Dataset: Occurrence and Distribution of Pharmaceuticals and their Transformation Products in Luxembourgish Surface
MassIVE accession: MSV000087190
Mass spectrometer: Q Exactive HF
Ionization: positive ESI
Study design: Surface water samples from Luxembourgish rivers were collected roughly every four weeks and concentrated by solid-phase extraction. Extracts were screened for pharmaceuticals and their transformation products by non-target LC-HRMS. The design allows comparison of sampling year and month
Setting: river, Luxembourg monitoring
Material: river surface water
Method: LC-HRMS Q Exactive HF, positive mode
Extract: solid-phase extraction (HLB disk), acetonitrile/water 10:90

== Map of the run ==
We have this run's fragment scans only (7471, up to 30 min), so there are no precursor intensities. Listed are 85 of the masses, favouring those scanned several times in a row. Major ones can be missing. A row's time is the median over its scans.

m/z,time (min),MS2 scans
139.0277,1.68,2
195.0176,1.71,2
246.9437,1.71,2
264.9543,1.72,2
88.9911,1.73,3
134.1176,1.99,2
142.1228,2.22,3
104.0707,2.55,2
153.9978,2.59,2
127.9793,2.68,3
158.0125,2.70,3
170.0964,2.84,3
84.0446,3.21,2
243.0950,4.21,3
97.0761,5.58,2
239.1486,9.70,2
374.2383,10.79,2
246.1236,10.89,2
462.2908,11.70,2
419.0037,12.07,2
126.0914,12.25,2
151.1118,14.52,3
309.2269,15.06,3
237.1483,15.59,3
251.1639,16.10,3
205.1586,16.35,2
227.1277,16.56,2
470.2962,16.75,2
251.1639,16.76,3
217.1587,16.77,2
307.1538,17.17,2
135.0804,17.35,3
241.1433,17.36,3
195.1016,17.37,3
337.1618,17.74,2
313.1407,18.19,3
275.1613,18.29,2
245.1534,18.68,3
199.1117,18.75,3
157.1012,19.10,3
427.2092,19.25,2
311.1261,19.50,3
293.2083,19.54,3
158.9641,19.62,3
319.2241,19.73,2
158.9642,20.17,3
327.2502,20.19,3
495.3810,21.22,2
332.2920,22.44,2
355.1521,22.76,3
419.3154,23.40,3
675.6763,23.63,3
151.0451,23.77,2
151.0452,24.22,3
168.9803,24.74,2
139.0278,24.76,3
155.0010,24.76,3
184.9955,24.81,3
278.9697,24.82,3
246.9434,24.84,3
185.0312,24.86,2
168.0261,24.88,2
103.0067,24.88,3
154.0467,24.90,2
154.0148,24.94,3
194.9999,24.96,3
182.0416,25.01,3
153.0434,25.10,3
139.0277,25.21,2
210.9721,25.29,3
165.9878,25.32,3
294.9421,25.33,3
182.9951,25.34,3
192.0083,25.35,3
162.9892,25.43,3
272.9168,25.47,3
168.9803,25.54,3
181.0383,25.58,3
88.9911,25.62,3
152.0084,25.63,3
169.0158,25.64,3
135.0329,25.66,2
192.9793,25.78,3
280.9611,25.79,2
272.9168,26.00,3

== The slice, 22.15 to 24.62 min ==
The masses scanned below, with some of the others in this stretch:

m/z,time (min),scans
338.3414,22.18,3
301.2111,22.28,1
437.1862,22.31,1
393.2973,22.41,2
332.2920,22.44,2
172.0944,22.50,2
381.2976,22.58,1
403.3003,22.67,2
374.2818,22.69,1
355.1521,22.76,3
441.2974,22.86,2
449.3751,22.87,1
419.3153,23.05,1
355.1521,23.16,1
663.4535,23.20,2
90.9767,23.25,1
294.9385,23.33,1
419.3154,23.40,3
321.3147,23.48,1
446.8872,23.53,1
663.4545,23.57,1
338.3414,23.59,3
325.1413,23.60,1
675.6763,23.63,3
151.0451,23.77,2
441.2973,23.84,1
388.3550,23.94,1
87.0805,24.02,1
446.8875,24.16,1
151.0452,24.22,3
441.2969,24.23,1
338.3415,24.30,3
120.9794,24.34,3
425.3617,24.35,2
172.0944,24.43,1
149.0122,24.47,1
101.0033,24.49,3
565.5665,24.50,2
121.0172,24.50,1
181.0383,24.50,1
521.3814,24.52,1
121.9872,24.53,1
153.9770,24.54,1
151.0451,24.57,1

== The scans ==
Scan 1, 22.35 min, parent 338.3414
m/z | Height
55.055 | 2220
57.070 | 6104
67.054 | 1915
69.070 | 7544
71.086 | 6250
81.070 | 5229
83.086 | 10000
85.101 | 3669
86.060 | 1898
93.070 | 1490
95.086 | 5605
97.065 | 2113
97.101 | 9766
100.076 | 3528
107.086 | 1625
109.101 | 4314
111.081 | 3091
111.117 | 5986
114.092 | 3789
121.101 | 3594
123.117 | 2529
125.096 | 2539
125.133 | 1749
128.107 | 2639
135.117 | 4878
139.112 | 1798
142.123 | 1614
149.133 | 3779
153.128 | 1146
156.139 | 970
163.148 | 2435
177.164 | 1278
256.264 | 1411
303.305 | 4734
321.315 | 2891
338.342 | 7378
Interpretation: FA 22:1 amide, C22H43NO, [M+H]+ (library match).
Fragment ions:
- 57.070 C4H9+
- 67.054 C5H7+
- 69.070 C5H9+
- 71.086 C5H11+
- 81.070 C6H9+
- 83.086 C6H11+
- 85.101 C6H13+
- 86.060 C4H8NO+
- 93.070 C7H9+
- 95.086 C7H11+
- 97.065 C6H9O+
- 97.101 C7H13+
- 100.076 C5H10NO+
- 107.086 C8H11+
- 109.101 C8H13+
- 111.081 C7H11O+
- 111.117 C8H15+
- 114.092 C6H12NO+
- 121.101 C9H13+
- 123.117 C9H15+
- 125.096 C8H13O+
- 125.133 C9H17+
- 128.107 C7H14NO+
- 135.117 C10H15+
- 139.112 C9H15O+
- 142.123 C8H16NO+
- 149.133 C11H17+
- 153.128 C10H17O+
- 156.139 C9H18NO+
- 163.148 C12H19+
- 177.164 C13H21+
- 303.305 C22H39+ loss of H2O + NH3
- 321.315 C22H41O+ loss of NH3
- 338.342 C22H44NO+ precursor

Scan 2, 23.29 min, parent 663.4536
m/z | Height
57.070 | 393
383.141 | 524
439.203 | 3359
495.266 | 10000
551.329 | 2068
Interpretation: Tris(2,4-di-tert-butylphenyl)phosphate, C42H63O4P, [M+H]+, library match (level 2). SMILES CC(C)(C)c1ccc(OP(=O)(Oc2ccc(C(C)(C)C)cc2C(C)(C)C)Oc2ccc(C(C)(C)C)cc2C(C)(C)C)c(C(C)(C)C)c1. Belongs to Organic phosphoric acids and derivatives.
Fragment ions:
- 383.141 C22H24O4P+
- 439.203 C26H32O4P+
- 495.266 C30H40O4P+
- 551.329 C34H48O4P+

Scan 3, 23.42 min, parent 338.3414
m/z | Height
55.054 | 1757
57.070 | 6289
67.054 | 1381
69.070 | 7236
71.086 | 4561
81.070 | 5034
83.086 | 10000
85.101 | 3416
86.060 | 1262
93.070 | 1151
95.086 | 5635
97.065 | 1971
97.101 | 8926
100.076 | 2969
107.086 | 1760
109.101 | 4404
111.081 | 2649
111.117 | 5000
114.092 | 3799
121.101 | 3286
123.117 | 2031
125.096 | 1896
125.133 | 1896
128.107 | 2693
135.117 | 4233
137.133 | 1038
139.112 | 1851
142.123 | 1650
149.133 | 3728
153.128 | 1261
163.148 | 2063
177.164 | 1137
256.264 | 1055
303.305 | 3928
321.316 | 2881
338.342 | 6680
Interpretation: The ion is C22H44NO+. Estimated probability 1.00. Class: Fatty Acyls. May be an in-source fragment.
Fragment ions:
- 55.054 C4H7+
- 57.070 C4H9+
- 67.054 C5H7+
- 69.070 C5H9+
- 71.086 C5H11+
- 81.070 C6H9+
- 83.086 C6H11+
- 85.101 C6H13+
- 86.060 C4H8NO+
- 93.070 C7H9+
- 95.086 C7H11+
- 97.065 C6H9O+
- 97.101 C7H13+
- 100.076 C5H10NO+
- 107.086 C8H11+
- 109.101 C8H13+
- 111.081 C7H11O+
- 111.117 C8H15+
- 114.092 C6H12NO+
- 121.101 C9H13+
- 123.117 C9H15+
- 125.096 C8H13O+
- 125.133 C9H17+
- 128.107 C7H14NO+
- 135.117 C10H15+
- 137.133 C10H17+
- 139.112 C9H15O+
- 142.123 C8H16NO+
- 149.133 C11H17+
- 153.128 C10H17O+
- 163.148 C12H19+
- 177.164 C13H21+
- 256.264 C16H34NO+ loss of C6H10
- 303.305 C22H39+ loss of H2O + NH3
- 321.316 C22H41O+ loss of NH3
- 338.342 C22H44NO+ precursor

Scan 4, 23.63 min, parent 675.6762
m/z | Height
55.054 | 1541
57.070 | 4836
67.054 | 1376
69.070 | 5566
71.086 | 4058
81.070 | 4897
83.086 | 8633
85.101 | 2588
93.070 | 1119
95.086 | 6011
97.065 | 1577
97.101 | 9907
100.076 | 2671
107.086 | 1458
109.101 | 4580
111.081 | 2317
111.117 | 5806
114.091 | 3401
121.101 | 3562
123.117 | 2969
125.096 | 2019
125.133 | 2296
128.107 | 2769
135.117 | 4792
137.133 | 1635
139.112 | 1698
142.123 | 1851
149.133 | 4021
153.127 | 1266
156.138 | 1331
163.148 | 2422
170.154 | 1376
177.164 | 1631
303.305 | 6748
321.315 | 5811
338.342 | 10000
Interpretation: The ion is C44H87N2O2+. Estimated probability 0.99. Class: Fatty Acyls.
Fragment ions:
- 55.054 C4H7+
- 57.070 C4H9+
- 67.054 C5H7+
- 69.070 C5H9+
- 71.086 C5H11+
- 81.070 C6H9+
- 83.086 C6H11+
- 85.101 C6H13+
- 93.070 C7H9+
- 95.086 C7H11+
- 97.065 C6H9O+
- 97.101 C7H13+
- 100.076 C5H10NO+
- 107.086 C8H11+
- 109.101 C8H13+
- 111.081 C7H11O+
- 111.117 C8H15+
- 114.091 C6H12NO+
- 121.101 C9H13+
- 123.117 C9H15+
- 125.096 C8H13O+
- 125.133 C9H17+
- 128.107 C7H14NO+
- 135.117 C10H15+
- 137.133 C10H17+
- 139.112 C9H15O+
- 142.123 C8H16NO+
- 149.133 C11H17+
- 153.127 C10H17O+
- 156.138 C9H18NO+
- 163.148 C12H19+
- 170.154 C10H20NO+
- 177.164 C13H21+
- 303.305 C22H39+
- 321.315 C22H41O+
- 338.342 C22H44NO+

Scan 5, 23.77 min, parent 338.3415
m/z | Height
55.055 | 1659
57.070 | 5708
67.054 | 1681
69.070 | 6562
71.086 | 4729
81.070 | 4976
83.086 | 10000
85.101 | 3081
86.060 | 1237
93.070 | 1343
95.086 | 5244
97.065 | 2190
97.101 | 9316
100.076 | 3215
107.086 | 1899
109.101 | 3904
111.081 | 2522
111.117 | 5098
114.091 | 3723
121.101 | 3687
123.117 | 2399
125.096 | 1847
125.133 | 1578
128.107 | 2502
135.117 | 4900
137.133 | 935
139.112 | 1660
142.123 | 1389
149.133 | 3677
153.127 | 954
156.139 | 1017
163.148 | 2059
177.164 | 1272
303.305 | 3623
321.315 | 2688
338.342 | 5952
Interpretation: The ion is C22H44NO+. Estimated probability 1.00. Class: Fatty Acyls. May be an in-source fragment.
Fragment ions:
- 55.055 C4H7+
- 57.070 C4H9+
- 67.054 C5H7+
- 69.070 C5H9+
- 71.086 C5H11+
- 81.070 C6H9+
- 83.086 C6H11+
- 85.101 C6H13+
- 86.060 C4H8NO+
- 93.070 C7H9+
- 95.086 C7H11+
- 97.065 C6H9O+
- 97.101 C7H13+
- 100.076 C5H10NO+
- 107.086 C8H11+
- 109.101 C8H13+
- 111.081 C7H11O+
- 111.117 C8H15+
- 114.091 C6H12NO+
- 121.101 C9H13+
- 123.117 C9H15+
- 125.096 C8H13O+
- 125.133 C9H17+
- 128.107 C7H14NO+
- 135.117 C10H15+
- 137.133 C10H17+
- 139.112 C9H15O+
- 142.123 C8H16NO+
- 149.133 C11H17+
- 153.127 C10H17O+
- 156.139 C9H18NO+
- 163.148 C12H19+
- 177.164 C13H21+
- 303.305 C22H39+ loss of H2O + NH3
- 321.315 C22H41O+ loss of NH3
- 338.342 C22H44NO+ precursor

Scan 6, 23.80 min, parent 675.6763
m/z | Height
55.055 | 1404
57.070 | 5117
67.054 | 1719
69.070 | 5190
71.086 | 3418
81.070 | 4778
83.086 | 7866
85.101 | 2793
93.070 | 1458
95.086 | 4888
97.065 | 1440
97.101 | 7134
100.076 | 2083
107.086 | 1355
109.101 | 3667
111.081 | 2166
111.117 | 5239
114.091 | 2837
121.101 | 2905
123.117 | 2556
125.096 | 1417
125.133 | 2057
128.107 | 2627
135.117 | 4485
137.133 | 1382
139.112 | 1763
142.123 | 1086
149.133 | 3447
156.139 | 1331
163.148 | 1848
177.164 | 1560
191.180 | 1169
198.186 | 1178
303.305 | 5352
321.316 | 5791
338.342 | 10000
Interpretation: The ion is C44H87N2O2+. Estimated probability 0.99. Class: Fatty Acyls.
Fragment ions:
- 55.055 C4H7+
- 57.070 C4H9+
- 67.054 C5H7+
- 69.070 C5H9+
- 71.086 C5H11+
- 81.070 C6H9+
- 83.086 C6H11+
- 85.101 C6H13+
- 93.070 C7H9+
- 95.086 C7H11+
- 97.065 C6H9O+
- 97.101 C7H13+
- 100.076 C5H10NO+
- 107.086 C8H11+
- 109.101 C8H13+
- 111.081 C7H11O+
- 111.117 C8H15+
- 114.091 C6H12NO+
- 121.101 C9H13+
- 123.117 C9H15+
- 125.096 C8H13O+
- 125.133 C9H17+
- 128.107 C7H14NO+
- 135.117 C10H15+
- 137.133 C10H17+
- 139.112 C9H15O+
- 142.123 C8H16NO+
- 149.133 C11H17+
- 156.139 C9H18NO+
- 163.148 C12H19+
- 177.164 C13H21+
- 191.180 C14H23+
- 198.186 C12H24NO+
- 303.305 C22H39+
- 321.316 C22H41O+
- 338.342 C22H44NO+

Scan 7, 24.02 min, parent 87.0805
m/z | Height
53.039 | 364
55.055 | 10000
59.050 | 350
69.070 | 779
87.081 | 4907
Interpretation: Ion C5H11O+, likely [M+H]+ of C5H10O; structure open. Estimated probability 1.00. Class: Organooxygen compounds.
Fragment ions:
- 55.055 C4H7+ loss of CH4O
- 69.070 C5H9+ loss of H2O
- 87.081 C5H11O+ precursor
Structure candidates for C5H10O [M+H]+, most likely first:
- Pentanal, CCCCC=O 6%
- 2-Pentanone, CCCC(C)=O 5%
- Isovaleraldehyde, CC(C)CC=O 5%
- not listed 84%

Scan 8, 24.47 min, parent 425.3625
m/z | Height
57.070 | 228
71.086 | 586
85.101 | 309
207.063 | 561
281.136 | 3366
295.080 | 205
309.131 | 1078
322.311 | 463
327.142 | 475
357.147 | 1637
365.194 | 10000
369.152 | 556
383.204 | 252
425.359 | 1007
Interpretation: The ion is C26H49O4+. This ion alone may not settle the call. Some main peaks are unassigned, so the spectrum may be mixed.

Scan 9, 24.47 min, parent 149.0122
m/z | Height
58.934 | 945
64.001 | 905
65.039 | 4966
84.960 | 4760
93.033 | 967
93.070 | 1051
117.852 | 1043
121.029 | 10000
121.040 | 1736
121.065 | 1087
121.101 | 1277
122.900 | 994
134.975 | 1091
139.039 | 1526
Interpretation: Reads as inorganic or metal-containing ion. A better scan would help confirm this. Estimated probability 0.78.

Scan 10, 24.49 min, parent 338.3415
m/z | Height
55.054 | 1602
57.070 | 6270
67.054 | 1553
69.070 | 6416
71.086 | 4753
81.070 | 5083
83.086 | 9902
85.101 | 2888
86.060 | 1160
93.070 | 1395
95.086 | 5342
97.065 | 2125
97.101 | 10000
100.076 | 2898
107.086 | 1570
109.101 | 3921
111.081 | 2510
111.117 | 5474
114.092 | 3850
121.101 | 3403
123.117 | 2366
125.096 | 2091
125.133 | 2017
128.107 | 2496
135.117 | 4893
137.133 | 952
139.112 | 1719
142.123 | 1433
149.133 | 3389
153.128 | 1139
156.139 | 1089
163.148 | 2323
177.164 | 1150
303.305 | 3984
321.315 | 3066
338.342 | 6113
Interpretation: Ion C22H44NO+, likely [M+H]+ of C22H43NO; structure open. Estimated probability 0.96.
Fragment ions:
- 55.054 C4H7+
- 57.070 C4H9+
- 67.054 C5H7+
- 69.070 C5H9+
- 71.086 C5H11+
- 81.070 C6H9+
- 83.086 C6H11+
- 85.101 C6H13+
- 86.060 C4H8NO+
- 93.070 C7H9+
- 95.086 C7H11+
- 97.065 C6H9O+
- 97.101 C7H13+
- 100.076 C5H10NO+
- 107.086 C8H11+
- 109.101 C8H13+
- 111.081 C7H11O+
- 111.117 C8H15+
- 114.092 C6H12NO+
- 121.101 C9H13+
- 123.117 C9H15+
- 125.096 C8H13O+
- 125.133 C9H17+
- 128.107 C7H14NO+
- 135.117 C10H15+
- 137.133 C10H17+
- 139.112 C9H15O+
- 142.123 C8H16NO+
- 149.133 C11H17+
- 153.128 C10H17O+
- 156.139 C9H18NO+
- 163.148 C12H19+
- 177.164 C13H21+
- 303.305 C22H39+ loss of H2O + NH3
- 321.315 C22H41O+ loss of NH3
- 338.342 C22H44NO+ precursor

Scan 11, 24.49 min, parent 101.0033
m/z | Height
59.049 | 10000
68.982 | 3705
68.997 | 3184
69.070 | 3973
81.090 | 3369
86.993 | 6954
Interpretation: The ion is C2H6NaOS+. This ion alone may not settle the call.

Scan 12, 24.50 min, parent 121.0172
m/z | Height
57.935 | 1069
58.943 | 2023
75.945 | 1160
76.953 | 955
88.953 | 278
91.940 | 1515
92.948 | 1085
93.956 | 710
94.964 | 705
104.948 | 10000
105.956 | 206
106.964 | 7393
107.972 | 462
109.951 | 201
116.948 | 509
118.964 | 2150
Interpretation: Reads as inorganic or metal-containing ion. Estimated probability 0.80.

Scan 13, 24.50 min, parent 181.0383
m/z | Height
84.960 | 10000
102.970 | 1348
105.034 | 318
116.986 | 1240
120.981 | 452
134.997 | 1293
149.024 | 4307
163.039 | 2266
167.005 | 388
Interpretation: Probably not a sample metabolite as such: calcium adduct ion, CaC4H13O5+. Estimated probability 0.87.

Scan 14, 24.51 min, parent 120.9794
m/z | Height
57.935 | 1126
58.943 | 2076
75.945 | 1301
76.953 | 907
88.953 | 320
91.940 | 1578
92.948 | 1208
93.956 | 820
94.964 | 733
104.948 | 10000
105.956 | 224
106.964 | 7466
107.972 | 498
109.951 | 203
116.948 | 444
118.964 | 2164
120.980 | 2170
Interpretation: Reads as inorganic or metal-containing ion. Estimated probability 0.80.

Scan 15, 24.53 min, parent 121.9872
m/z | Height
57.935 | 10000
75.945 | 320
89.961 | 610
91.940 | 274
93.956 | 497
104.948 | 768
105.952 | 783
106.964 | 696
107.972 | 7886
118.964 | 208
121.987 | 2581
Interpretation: Reads as inorganic or metal-containing ion. Estimated probability 0.80.

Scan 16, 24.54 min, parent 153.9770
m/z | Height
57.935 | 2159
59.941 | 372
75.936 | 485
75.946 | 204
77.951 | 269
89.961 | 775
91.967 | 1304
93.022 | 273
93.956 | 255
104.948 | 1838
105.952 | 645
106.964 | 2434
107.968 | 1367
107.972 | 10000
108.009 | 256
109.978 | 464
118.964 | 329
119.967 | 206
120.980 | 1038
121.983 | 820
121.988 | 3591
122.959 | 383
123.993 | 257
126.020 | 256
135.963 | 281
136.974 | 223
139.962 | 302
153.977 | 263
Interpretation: Reads as inorganic or metal-containing ion. Estimated probability 0.80.

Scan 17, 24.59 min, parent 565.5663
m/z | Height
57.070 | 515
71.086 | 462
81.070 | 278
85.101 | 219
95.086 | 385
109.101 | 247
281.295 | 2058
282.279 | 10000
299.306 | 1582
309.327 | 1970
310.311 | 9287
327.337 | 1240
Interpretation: [M+H]+ of C36H72N2O2; probably N-[2-(hexadecanoylamino)ethyl]octadecanamide, CCCCCCCCCCCCCCCCCC(=O)NCCNC(=O)CCCCCCCCCCCCCCC or a near isomer. Estimated probability 0.73.
Fragment ions:
- 57.070 C4H9+
- 71.086 C5H11+
- 281.295 C18H37N2+
- 282.279 C18H36NO+
- 299.306 C18H39N2O+
- 309.327 C20H41N2+
- 310.311 C20H40NO+
- 327.337 C20H43N2O+

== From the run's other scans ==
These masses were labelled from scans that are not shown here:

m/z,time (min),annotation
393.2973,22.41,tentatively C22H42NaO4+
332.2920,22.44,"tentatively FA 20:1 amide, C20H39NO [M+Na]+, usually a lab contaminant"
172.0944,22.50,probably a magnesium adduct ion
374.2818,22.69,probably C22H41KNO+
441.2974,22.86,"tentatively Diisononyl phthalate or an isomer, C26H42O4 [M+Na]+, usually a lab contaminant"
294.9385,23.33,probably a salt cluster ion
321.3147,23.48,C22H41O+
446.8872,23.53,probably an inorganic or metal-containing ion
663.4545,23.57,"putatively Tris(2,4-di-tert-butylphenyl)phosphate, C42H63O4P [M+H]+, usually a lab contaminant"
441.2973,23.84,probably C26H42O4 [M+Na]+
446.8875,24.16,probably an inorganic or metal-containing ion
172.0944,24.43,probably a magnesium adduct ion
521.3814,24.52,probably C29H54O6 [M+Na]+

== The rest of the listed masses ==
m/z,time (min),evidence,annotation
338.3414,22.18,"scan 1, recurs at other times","putatively FA 22:1 amide, C22H43NO [M+H]+, usually a lab contaminant (perhaps background, or a peak's tail)"
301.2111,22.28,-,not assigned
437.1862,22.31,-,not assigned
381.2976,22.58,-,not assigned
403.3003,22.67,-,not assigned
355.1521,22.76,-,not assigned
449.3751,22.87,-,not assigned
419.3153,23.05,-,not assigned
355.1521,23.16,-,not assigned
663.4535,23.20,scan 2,"putatively Tris(2,4-di-tert-butylphenyl)phosphate, C42H63O4P [M+H]+, usually a lab contaminant"
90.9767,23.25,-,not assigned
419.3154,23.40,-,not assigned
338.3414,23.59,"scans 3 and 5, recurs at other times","C22H44NO+ (perhaps background, or a peak's tail)"
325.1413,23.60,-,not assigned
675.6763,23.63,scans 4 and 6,C44H87N2O2+
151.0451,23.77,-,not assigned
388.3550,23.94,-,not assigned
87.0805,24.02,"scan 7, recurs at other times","probably C5H10O [M+H]+ (perhaps background, or a peak's tail)"
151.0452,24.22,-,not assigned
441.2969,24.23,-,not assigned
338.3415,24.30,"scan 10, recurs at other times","probably C22H43NO [M+H]+ (perhaps background, or a peak's tail)"
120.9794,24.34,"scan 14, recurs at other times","probably an inorganic or metal-containing ion (perhaps background, or a peak's tail)"
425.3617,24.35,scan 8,probably C26H49O4+ (the spectrum may be mixed)
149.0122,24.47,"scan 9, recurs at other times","probably an inorganic or metal-containing ion (perhaps background, or a peak's tail)"
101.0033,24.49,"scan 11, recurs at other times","probably C2H6NaOS+ (perhaps background, or a peak's tail)"
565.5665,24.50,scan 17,"likely N-[2-(hexadecanoylamino)ethyl]octadecanamide or an isomer, C36H72N2O2 [M+H]+, usually a lab contaminant"
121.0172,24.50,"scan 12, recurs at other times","probably an inorganic or metal-containing ion (perhaps background, or a peak's tail)"
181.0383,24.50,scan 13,probably a calcium adduct ion
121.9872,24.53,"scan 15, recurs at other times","probably an inorganic or metal-containing ion (perhaps background, or a peak's tail)"
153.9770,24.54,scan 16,probably an inorganic or metal-containing ion
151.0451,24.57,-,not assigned